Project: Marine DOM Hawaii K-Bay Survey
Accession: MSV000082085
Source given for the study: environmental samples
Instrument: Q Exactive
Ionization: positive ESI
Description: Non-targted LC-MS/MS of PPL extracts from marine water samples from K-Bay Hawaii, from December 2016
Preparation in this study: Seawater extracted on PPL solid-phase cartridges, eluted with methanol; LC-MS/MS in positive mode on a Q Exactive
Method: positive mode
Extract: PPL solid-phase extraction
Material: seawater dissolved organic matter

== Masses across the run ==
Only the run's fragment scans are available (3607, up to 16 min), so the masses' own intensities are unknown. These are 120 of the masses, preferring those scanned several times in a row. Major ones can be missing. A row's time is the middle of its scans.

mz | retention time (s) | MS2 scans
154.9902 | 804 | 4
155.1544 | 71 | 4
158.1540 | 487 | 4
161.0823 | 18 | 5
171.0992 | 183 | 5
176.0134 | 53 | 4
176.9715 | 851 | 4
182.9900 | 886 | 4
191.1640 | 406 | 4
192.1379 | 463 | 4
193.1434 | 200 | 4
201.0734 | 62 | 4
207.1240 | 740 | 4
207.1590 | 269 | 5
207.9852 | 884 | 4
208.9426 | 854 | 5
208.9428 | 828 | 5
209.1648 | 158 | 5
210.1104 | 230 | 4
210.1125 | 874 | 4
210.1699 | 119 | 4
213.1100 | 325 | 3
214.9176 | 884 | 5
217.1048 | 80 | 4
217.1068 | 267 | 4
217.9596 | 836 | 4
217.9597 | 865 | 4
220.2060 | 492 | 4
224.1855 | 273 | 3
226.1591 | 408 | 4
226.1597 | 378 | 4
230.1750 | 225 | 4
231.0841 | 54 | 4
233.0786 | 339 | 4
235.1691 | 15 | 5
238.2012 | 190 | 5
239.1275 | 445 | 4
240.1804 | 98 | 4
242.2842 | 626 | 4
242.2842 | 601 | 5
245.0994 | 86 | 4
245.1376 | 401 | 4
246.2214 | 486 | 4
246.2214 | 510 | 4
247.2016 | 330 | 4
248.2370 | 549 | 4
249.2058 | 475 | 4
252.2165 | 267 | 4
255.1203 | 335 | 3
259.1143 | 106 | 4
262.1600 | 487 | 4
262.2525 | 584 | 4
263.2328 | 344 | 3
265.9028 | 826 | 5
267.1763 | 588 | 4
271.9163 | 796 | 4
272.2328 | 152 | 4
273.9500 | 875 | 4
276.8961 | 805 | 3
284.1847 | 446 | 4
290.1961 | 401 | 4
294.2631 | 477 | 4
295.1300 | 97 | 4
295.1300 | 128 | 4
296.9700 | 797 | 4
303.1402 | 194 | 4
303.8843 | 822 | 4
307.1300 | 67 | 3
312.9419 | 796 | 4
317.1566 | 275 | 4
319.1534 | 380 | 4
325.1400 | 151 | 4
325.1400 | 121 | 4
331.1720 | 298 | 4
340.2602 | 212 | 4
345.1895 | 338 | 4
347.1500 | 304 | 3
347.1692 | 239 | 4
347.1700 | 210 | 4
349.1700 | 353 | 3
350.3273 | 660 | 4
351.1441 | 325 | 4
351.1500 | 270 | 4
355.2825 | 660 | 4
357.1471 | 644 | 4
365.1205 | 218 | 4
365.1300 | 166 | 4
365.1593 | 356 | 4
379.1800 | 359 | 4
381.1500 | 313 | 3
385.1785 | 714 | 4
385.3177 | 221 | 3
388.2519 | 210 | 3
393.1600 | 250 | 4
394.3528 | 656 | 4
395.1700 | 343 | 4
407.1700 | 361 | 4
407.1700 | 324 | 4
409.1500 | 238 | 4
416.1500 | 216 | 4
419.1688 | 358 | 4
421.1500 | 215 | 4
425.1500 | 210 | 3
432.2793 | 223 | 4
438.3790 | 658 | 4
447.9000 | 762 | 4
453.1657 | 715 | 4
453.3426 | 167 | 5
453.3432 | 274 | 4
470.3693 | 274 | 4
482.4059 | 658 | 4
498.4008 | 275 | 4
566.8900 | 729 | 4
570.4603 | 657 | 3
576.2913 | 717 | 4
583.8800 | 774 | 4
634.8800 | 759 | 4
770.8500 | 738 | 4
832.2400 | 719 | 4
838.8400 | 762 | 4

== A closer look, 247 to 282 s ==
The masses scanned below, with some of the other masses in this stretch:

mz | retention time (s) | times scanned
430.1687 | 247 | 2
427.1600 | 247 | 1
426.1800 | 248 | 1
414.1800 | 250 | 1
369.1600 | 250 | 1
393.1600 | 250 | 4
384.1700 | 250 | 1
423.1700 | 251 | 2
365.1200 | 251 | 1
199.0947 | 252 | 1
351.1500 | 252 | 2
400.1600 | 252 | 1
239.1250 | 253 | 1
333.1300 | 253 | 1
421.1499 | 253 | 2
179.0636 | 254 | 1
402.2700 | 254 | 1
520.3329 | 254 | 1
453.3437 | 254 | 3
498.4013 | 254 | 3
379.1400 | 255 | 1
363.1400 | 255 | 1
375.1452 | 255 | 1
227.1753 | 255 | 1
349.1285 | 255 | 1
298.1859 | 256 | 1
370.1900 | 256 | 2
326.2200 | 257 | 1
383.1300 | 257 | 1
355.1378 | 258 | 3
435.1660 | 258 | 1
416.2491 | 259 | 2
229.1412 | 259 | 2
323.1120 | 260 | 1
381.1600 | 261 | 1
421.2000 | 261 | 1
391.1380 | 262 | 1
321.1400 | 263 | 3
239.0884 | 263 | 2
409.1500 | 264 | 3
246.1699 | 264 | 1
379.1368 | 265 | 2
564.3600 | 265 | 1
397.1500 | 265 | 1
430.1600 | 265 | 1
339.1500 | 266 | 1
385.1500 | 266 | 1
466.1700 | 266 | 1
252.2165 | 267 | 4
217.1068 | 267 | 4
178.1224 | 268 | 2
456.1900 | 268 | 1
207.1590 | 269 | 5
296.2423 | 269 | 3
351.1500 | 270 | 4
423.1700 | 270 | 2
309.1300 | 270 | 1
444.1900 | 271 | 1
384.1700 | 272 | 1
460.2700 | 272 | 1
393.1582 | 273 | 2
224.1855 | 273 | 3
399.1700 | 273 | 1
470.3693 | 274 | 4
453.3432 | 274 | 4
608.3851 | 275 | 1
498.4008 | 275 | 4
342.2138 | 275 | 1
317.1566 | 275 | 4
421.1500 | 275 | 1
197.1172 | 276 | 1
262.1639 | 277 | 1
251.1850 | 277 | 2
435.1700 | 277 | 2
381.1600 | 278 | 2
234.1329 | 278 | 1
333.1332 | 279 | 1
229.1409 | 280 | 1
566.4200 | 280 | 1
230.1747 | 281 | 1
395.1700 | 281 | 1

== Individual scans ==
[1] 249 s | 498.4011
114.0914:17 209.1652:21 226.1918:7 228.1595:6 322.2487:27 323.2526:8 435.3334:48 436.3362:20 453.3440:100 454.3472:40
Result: Neutral losses: C2H7N to 453.3440.

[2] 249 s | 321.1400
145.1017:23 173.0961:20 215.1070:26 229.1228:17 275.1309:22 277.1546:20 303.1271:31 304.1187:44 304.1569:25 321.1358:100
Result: Likely metal adduct ion. (p = 0.56)

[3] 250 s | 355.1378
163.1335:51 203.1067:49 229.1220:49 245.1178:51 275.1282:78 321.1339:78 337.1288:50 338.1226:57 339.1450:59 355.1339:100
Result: Likely metal adduct ion. (p = 0.67)

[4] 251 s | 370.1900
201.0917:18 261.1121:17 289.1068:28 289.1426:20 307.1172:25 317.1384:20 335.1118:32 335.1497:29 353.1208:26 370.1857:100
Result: Likely metal adduct ion. (p = 0.59)

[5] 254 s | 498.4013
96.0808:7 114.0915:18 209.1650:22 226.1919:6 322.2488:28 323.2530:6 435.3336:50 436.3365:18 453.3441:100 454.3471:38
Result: Neutral losses: C2H7N to 453.3441. Low-mass fragments fit 96.0808 C6H10N+.

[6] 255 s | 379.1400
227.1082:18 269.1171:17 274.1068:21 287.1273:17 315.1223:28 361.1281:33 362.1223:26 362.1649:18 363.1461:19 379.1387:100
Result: C19H23O8+; most likely C19H22O8 as [M+H]+. No structure assigned. This scan alone may not settle the call. (p = 0.72).
Peaks: 379.1387: precursor; 361.1281: C19H21O7+; 315.1223: C18H19O5+; 287.1273: C17H19O4+; 269.1171: C17H17O3+; 227.1082: C15H15O2+

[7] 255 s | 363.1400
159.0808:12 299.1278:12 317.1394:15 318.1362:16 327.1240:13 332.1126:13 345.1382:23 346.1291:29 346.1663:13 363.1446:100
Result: Unassigned.

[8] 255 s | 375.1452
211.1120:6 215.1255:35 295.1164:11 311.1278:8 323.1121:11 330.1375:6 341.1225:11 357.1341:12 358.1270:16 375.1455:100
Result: Ion formula probably C20H23O7+. This scan alone may not settle the call. (p = 0.82).
Peaks: 375.1455: precursor; 357.1341: C20H21O6+; 323.1121: C16H19O7+; 311.1278: C19H19O4+; 295.1164: C15H19O6+; 211.1120: C15H15O+

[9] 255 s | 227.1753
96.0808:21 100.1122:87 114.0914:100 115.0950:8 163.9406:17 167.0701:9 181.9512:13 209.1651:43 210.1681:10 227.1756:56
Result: Composition C12H23N2O2+; not identified further. (p = 0.99).
Peaks: 227.1756: precursor; 209.1651: C12H21N2O+; 114.0914: C6H12NO+; 100.1122: C6H14N+; 96.0808: C6H10N+

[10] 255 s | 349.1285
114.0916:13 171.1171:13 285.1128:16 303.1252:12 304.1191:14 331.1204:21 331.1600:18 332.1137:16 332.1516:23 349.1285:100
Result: Ion formula probably C18H21O7+. (p = 0.58).
Peaks: 349.1285: precursor; 285.1128: C17H17O4+; 171.1171: C13H15+

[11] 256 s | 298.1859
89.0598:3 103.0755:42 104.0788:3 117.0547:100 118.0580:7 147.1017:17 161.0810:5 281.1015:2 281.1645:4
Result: C12H28NO7+; most likely C12H24O7 as [M+NH4]+. No structure assigned. (p = 0.98).
Candidates for C12H24O7 [M+NH4]+, with the chance of each: COCCOCCOCCOCCOCC(=O)OC: 0.43; COCCOCCOCCOCCOC(=O)COC: 0.25; none of these: 0.32
Peaks: 161.0810: C7H13O4+; 147.1017: C7H15O3+; 117.0547: C5H9O3+; 103.0755: C5H11O2+

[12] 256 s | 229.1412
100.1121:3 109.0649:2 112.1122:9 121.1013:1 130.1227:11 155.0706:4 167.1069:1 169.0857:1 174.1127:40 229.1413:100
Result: Ion formula probably C10H22NaO4+. Another ion of the same compound would help confirm this.

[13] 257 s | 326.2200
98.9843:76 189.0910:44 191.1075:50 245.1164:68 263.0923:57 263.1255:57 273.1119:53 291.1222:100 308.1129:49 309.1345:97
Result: Probably not a sample metabolite as such: calcium adduct ion, CaC14H35N2O2Na+. (p = 0.54)

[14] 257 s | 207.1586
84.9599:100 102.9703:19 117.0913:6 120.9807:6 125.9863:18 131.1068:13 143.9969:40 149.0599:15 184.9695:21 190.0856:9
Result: C10H23O4+; most likely C10H22O4 as [M+H]+. No structure assigned. Much of the strong signal is not assigned to this ion.

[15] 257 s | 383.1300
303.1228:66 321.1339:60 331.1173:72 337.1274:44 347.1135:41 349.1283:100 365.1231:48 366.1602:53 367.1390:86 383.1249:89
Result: Probably not a sample metabolite as such: calcium adduct ion, CaC16H27N2O4S+. (p = 0.70)

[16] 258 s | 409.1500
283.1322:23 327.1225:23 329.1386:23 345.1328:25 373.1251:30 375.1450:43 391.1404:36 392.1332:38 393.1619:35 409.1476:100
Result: C20H25O9+; most likely C20H24O9 as [M+H]+. No structure assigned. This scan alone may not settle the call. (p = 0.91).
Candidates for C20H24O9 [M+H]+, with the chance of each: Eurycomanone, C=C1C(O)C2(O)OCC34C(CC5C(C)=CC(=O)C(O)C5(C)C23)OC(=O)C(O)C14O: 0.40; CC1=CC(=O)C(O)C2(C)C1CC1OC(=O)C(O)C3(O)C(C)C4(O)C(=O)OCC13C42: 0.17; CC1C(=O)OC2C(O)C34C5CC(C(C)(C)C)C36CC(=O)OC6OC4(C(=O)O5)C12O: 0.03; none of these: 0.40
Peaks: 409.1476: precursor; 391.1404: C20H23O8+; 345.1328: C19H21O6+; 329.1386: C19H21O5+; 327.1225: C19H19O5+; 283.1322: C18H19O3+

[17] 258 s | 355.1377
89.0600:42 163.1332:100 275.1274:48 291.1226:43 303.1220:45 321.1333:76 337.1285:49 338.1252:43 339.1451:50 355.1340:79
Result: Formula candidates: C17H23O8+ 0.84. The first would be C17H22O8 as [M+H]+. Under C17H23O8+: fragments: 337.1285 C17H21O7+, 291.1226 C16H19O5+, 275.1274 C16H19O4+, 89.0600 C4H9O2+. Neutral losses: H2O to 337.1285, CH2O2 + H2O to 291.1226.

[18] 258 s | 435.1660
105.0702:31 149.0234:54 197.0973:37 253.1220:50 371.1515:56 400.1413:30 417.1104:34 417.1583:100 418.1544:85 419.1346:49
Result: Neutral losses: CH2O2 + H2O to 371.1515. Low-mass fragments fit 105.0702 C8H9+.

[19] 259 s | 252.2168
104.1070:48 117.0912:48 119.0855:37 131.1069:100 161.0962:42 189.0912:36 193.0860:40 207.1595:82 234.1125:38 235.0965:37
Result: Ion formula probably C12H30NO4+. This scan alone may not settle the call.

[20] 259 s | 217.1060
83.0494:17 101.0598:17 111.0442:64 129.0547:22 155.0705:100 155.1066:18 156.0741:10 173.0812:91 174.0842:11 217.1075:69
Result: [M+H]+ of C10H16O5; best candidate, uncertain: Lactone G (AA-DEG), O=C1CCCCC(=O)OCCOCCO1. (p = 0.62).
Candidates for C10H16O5 [M+H]+, with the chance of each: Lactone G (AA-DEG), O=C1CCCCC(=O)OCCOCCO1: 0.62; none of these: 0.38
Peaks: 217.1075: precursor; 173.0812: C8H13O4+; 155.1066: C9H15O2+; 155.0705: C8H11O3+; 129.0547: C6H9O3+; 111.0442: C6H7O2+; 101.0598: C5H9O2+; 83.0494: C5H7O+

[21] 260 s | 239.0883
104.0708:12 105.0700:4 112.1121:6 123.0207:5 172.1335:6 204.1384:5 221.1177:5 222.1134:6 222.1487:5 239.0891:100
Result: Elutes with scan 20, and the two masses fit one molecule, C10H16O5, as [M+H]+ there and [M+Na]+ here. That would make the ion C10H16NaO5+.

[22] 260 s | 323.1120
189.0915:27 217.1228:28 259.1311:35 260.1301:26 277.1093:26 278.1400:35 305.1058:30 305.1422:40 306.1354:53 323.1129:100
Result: Ion formula probably C16H19O7+. This scan alone may not settle the call. (p = 0.80).
Peaks: 323.1129: precursor; 217.1228: C14H17O2+; 189.0915: C12H13O2+

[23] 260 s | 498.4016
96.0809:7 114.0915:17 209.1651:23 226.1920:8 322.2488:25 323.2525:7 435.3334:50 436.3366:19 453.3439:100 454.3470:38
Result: Neutral losses: C2H7N to 453.3439. Low-mass fragments fit 96.0809 C6H10N+.

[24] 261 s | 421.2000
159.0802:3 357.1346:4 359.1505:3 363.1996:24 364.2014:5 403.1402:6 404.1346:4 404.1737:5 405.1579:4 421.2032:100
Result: Neutral losses: NH3 to 404.1737.

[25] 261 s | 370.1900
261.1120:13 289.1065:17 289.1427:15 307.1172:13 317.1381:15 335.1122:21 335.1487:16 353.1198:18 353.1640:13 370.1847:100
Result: Likely metal adduct ion. (p = 0.59)

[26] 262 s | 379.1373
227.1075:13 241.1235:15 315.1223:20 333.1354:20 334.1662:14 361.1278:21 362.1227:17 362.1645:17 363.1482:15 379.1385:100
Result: Ion formula probably C19H23O8+. This scan alone may not settle the call. (p = 0.82).
Peaks: 379.1385: precursor; 361.1278: C19H21O7+; 333.1354: C18H21O6+; 315.1223: C18H19O5+; 241.1235: C16H17O2+; 227.1075: C15H15O2+

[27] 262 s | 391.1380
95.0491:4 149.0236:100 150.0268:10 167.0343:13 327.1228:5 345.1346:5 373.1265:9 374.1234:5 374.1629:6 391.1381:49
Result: Formula candidates: C20H23O8+ 0.84. The first would be C20H22O8 as [M+H]+. Under C20H23O8+: assigned product ions: 373.1265 C20H21O7+, 345.1346 C19H21O6+, 327.1228 C19H19O5+, 167.0343 C8H7O4+, 149.0236 C8H5O3+, 95.0491 C6H7O+.

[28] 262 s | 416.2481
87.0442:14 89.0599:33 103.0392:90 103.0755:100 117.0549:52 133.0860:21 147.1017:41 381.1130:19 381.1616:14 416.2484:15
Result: [M+NH4]+ of C17H34O10; a weak lead is COC(=O)COCCOCCOCCOCCOCCOCCOCCO or something close to it. (p = 0.51).
Candidates for C17H34O10 [M+NH4]+, with the chance of each: COC(=O)COCCOCCOCCOCCOCCOCCOCCO: 0.34; none of these: 0.66
Peaks: 416.2484: precursor; 147.1017: C7H15O3+; 133.0860: C6H13O3+; 117.0549: C5H9O3+; 103.0755: C5H11O2+; 103.0392: C4H7O3+; 89.0599: C4H9O2+; 87.0442: C4H7O2+

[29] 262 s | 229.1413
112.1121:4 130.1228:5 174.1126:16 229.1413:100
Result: Ion formula probably C10H22NaO4+. Another ion of the same compound would help confirm this.

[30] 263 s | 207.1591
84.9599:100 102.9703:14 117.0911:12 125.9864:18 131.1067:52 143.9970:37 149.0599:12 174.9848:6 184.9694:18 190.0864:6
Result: C10H23O4+; most likely C10H22O4 as [M+H]+. No structure assigned. Much of the strong signal is not assigned to this ion.

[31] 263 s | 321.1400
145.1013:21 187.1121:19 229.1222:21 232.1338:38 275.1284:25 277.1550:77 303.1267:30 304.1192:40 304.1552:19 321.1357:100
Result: Probably not a sample metabolite as such: calcium adduct ion, CaC11H27N3O3S+. (p = 0.53)

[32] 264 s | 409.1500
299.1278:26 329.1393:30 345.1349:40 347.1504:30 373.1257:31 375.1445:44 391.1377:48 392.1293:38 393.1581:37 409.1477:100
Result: Ion formula probably C20H25O9+. This scan alone may not settle the call. (p = 0.80).
Candidates for C20H24O9 [M+H]+, with the chance of each: Eurycomanone, C=C1C(O)C2(O)OCC34C(CC5C(C)=CC(=O)C(O)C5(C)C23)OC(=O)C(O)C14O: 0.24; none of these: 0.76
Peaks: 409.1477: precursor; 391.1377: C20H23O8+; 347.1504: C19H23O6+; 345.1349: C19H21O6+; 329.1393: C19H21O5+; 299.1278: C18H19O4+

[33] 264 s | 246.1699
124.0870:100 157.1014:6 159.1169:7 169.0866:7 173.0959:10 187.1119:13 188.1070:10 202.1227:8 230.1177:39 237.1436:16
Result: Composition C12H24NO4+; not identified further. This scan alone may not settle the call.

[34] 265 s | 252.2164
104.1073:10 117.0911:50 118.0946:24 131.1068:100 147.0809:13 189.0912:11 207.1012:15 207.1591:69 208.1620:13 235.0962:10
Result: C12H30NO4+; most likely C12H26O4 as [M+NH4]+. No structure assigned. (p = 0.77). Class: Organooxygen compounds. This scan alone may not settle the call.
Peaks: 207.1591: C10H23O4+; 131.1068: C7H15O2+; 117.0911: C6H13O2+

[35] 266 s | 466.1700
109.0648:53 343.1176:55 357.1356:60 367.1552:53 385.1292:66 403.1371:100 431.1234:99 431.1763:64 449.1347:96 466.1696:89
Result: Unknown.

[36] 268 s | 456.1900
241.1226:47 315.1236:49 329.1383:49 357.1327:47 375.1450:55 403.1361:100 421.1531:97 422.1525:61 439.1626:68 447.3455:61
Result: Neutral losses: NH3 to 439.1626, H2O + NH3 to 421.1531.

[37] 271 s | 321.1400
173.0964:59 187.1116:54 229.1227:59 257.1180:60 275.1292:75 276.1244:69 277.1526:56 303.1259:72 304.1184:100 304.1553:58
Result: Likely metal adduct ion. (p = 0.56)

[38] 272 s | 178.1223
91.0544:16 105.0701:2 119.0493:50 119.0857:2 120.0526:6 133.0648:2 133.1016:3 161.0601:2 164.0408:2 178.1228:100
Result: Composition C11H16NO+; not identified further. (p = 1.00).
Peaks: 178.1228: precursor; 133.1016: C10H13+; 119.0493: C8H7O+; 105.0701: C8H9+; 91.0544: C7H7+

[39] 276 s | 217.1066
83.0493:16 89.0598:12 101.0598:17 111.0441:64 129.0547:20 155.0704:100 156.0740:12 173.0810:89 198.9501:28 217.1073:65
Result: Composition C10H17O5+; not identified further. (p = 0.99).
Peaks: 217.1073: precursor; 173.0810: C8H13O4+; 155.0704: C8H11O3+; 129.0547: C6H9O3+; 111.0441: C6H7O2+; 101.0598: C5H9O2+; 89.0598: C4H9O2+; 83.0493: C5H7O+

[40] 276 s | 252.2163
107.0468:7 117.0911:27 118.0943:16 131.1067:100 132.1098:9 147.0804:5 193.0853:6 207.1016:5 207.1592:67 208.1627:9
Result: C12H30NO4+; most likely C12H26O4 as [M+NH4]+. No structure assigned. This scan alone may not settle the call. (p = 0.84).
Peaks: 207.1592: C10H23O4+; 131.1067: C7H15O2+; 117.0911: C6H13O2+

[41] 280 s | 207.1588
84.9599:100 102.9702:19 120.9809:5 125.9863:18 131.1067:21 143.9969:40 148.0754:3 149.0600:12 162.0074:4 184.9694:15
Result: Ion formula probably C10H23O4+. This scan alone may not settle the call. Much of the strong signal is not assigned to this ion.

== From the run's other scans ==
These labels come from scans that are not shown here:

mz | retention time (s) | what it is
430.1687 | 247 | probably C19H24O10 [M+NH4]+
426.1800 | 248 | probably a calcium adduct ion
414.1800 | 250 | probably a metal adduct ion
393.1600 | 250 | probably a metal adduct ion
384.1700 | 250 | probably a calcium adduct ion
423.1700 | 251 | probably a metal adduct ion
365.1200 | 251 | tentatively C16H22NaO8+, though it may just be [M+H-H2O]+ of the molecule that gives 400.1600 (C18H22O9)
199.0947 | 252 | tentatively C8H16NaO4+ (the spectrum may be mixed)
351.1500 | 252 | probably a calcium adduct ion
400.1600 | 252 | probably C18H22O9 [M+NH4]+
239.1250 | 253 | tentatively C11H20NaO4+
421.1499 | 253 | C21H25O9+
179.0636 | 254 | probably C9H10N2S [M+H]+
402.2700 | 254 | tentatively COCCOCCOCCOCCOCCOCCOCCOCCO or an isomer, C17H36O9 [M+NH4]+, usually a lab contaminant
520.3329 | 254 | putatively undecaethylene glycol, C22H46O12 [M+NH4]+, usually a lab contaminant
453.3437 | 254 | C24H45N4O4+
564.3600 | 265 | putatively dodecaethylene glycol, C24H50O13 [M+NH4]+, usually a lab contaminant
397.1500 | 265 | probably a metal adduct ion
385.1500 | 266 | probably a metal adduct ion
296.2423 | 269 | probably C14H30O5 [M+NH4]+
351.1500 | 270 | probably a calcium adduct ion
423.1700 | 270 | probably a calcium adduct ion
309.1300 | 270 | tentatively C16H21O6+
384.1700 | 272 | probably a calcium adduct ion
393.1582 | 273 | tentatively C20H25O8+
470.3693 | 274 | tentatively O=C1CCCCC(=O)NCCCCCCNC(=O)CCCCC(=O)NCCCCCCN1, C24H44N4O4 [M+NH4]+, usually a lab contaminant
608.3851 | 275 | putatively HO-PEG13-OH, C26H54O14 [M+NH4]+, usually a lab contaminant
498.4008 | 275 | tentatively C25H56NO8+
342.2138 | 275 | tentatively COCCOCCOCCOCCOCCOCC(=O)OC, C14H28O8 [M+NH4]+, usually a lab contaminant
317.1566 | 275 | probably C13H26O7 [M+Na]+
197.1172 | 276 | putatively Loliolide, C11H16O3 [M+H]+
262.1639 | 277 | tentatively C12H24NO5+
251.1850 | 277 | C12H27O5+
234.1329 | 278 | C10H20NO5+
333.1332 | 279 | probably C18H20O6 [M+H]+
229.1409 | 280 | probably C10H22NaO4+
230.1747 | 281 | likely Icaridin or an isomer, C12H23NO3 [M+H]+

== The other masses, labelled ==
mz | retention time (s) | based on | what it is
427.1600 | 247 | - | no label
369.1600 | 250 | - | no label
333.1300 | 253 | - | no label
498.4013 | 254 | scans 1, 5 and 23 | no label
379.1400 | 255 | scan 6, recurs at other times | probably C19H22O8 [M+H]+ (perhaps background, or a peak's tail)
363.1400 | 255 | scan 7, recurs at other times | no label (perhaps background, or a peak's tail)
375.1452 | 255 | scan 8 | tentatively C20H23O7+
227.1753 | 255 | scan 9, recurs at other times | C12H23N2O2+ (perhaps background, or a peak's tail)
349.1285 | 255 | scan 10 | tentatively C18H21O7+
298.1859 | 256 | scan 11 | probably C12H24O7 [M+NH4]+
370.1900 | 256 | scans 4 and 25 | probably a metal adduct ion
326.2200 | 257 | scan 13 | probably a calcium adduct ion
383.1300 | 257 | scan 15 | probably a calcium adduct ion
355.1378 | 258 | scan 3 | probably a metal adduct ion
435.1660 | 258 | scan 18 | no label
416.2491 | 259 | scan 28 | tentatively COC(=O)COCCOCCOCCOCCOCCOCCOCCO or an isomer, C17H34O10 [M+NH4]+, usually a lab contaminant
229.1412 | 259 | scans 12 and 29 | tentatively C10H22NaO4+
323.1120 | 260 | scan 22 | tentatively C16H19O7+
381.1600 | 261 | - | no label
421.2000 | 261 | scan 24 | no label
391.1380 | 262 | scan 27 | no label
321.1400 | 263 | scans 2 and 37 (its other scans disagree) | probably a metal adduct ion
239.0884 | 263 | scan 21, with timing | probably [M+Na]+ of the molecule that gives 217.1068 (tentatively Lactone G (AA-DEG)), usually a lab contaminant
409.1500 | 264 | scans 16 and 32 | probably C20H24O9 [M+H]+
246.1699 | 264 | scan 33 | probably C12H24NO4+
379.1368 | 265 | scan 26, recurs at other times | tentatively C19H23O8+ (perhaps background, or a peak's tail)
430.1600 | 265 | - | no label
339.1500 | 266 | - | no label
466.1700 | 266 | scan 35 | no label
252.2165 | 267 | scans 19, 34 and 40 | probably C12H26O4 [M+NH4]+
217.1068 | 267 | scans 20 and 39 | tentatively Lactone G (AA-DEG), C10H16O5 [M+H]+, usually a lab contaminant
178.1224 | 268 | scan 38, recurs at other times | C11H16NO+ (perhaps background, or a peak's tail)
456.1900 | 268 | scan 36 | no label
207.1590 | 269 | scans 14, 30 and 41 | probably C10H22O4 [M+H]+ (the spectrum may be mixed)
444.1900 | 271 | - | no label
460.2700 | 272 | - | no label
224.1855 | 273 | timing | probably [M+NH4]+ of the molecule that gives 207.1590 (C10H22O4)
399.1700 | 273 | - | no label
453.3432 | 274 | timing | probably [M+H]+ of the molecule that gives 470.3693 (tentatively O=C1CCCCC(=O)NCCCCCCNC(=O)CCCCC(=O)NCCCCCCN1), usually a lab contaminant
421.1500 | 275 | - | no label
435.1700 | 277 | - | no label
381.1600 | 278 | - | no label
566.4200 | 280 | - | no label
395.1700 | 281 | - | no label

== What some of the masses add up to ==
- At 267 s, 2 masses probably come from one molecule, tentatively Lactone G (AA-DEG) (C10H16O5), usually a lab contaminant: 217.1068 [M+H]+ and 239.0884 [M+Na]+.
- At 269 s, 2 masses probably come from one molecule, C10H22O4: 207.1590 [M+H]+ and 224.1855 [M+NH4]+.
- At 274 s, 2 masses probably come from one molecule, tentatively O=C1CCCCC(=O)NCCCCCCNC(=O)CCCCC(=O)NCCCCCCN1 (C24H44N4O4), usually a lab contaminant: 470.3693 [M+NH4]+ and 453.3432 [M+H]+.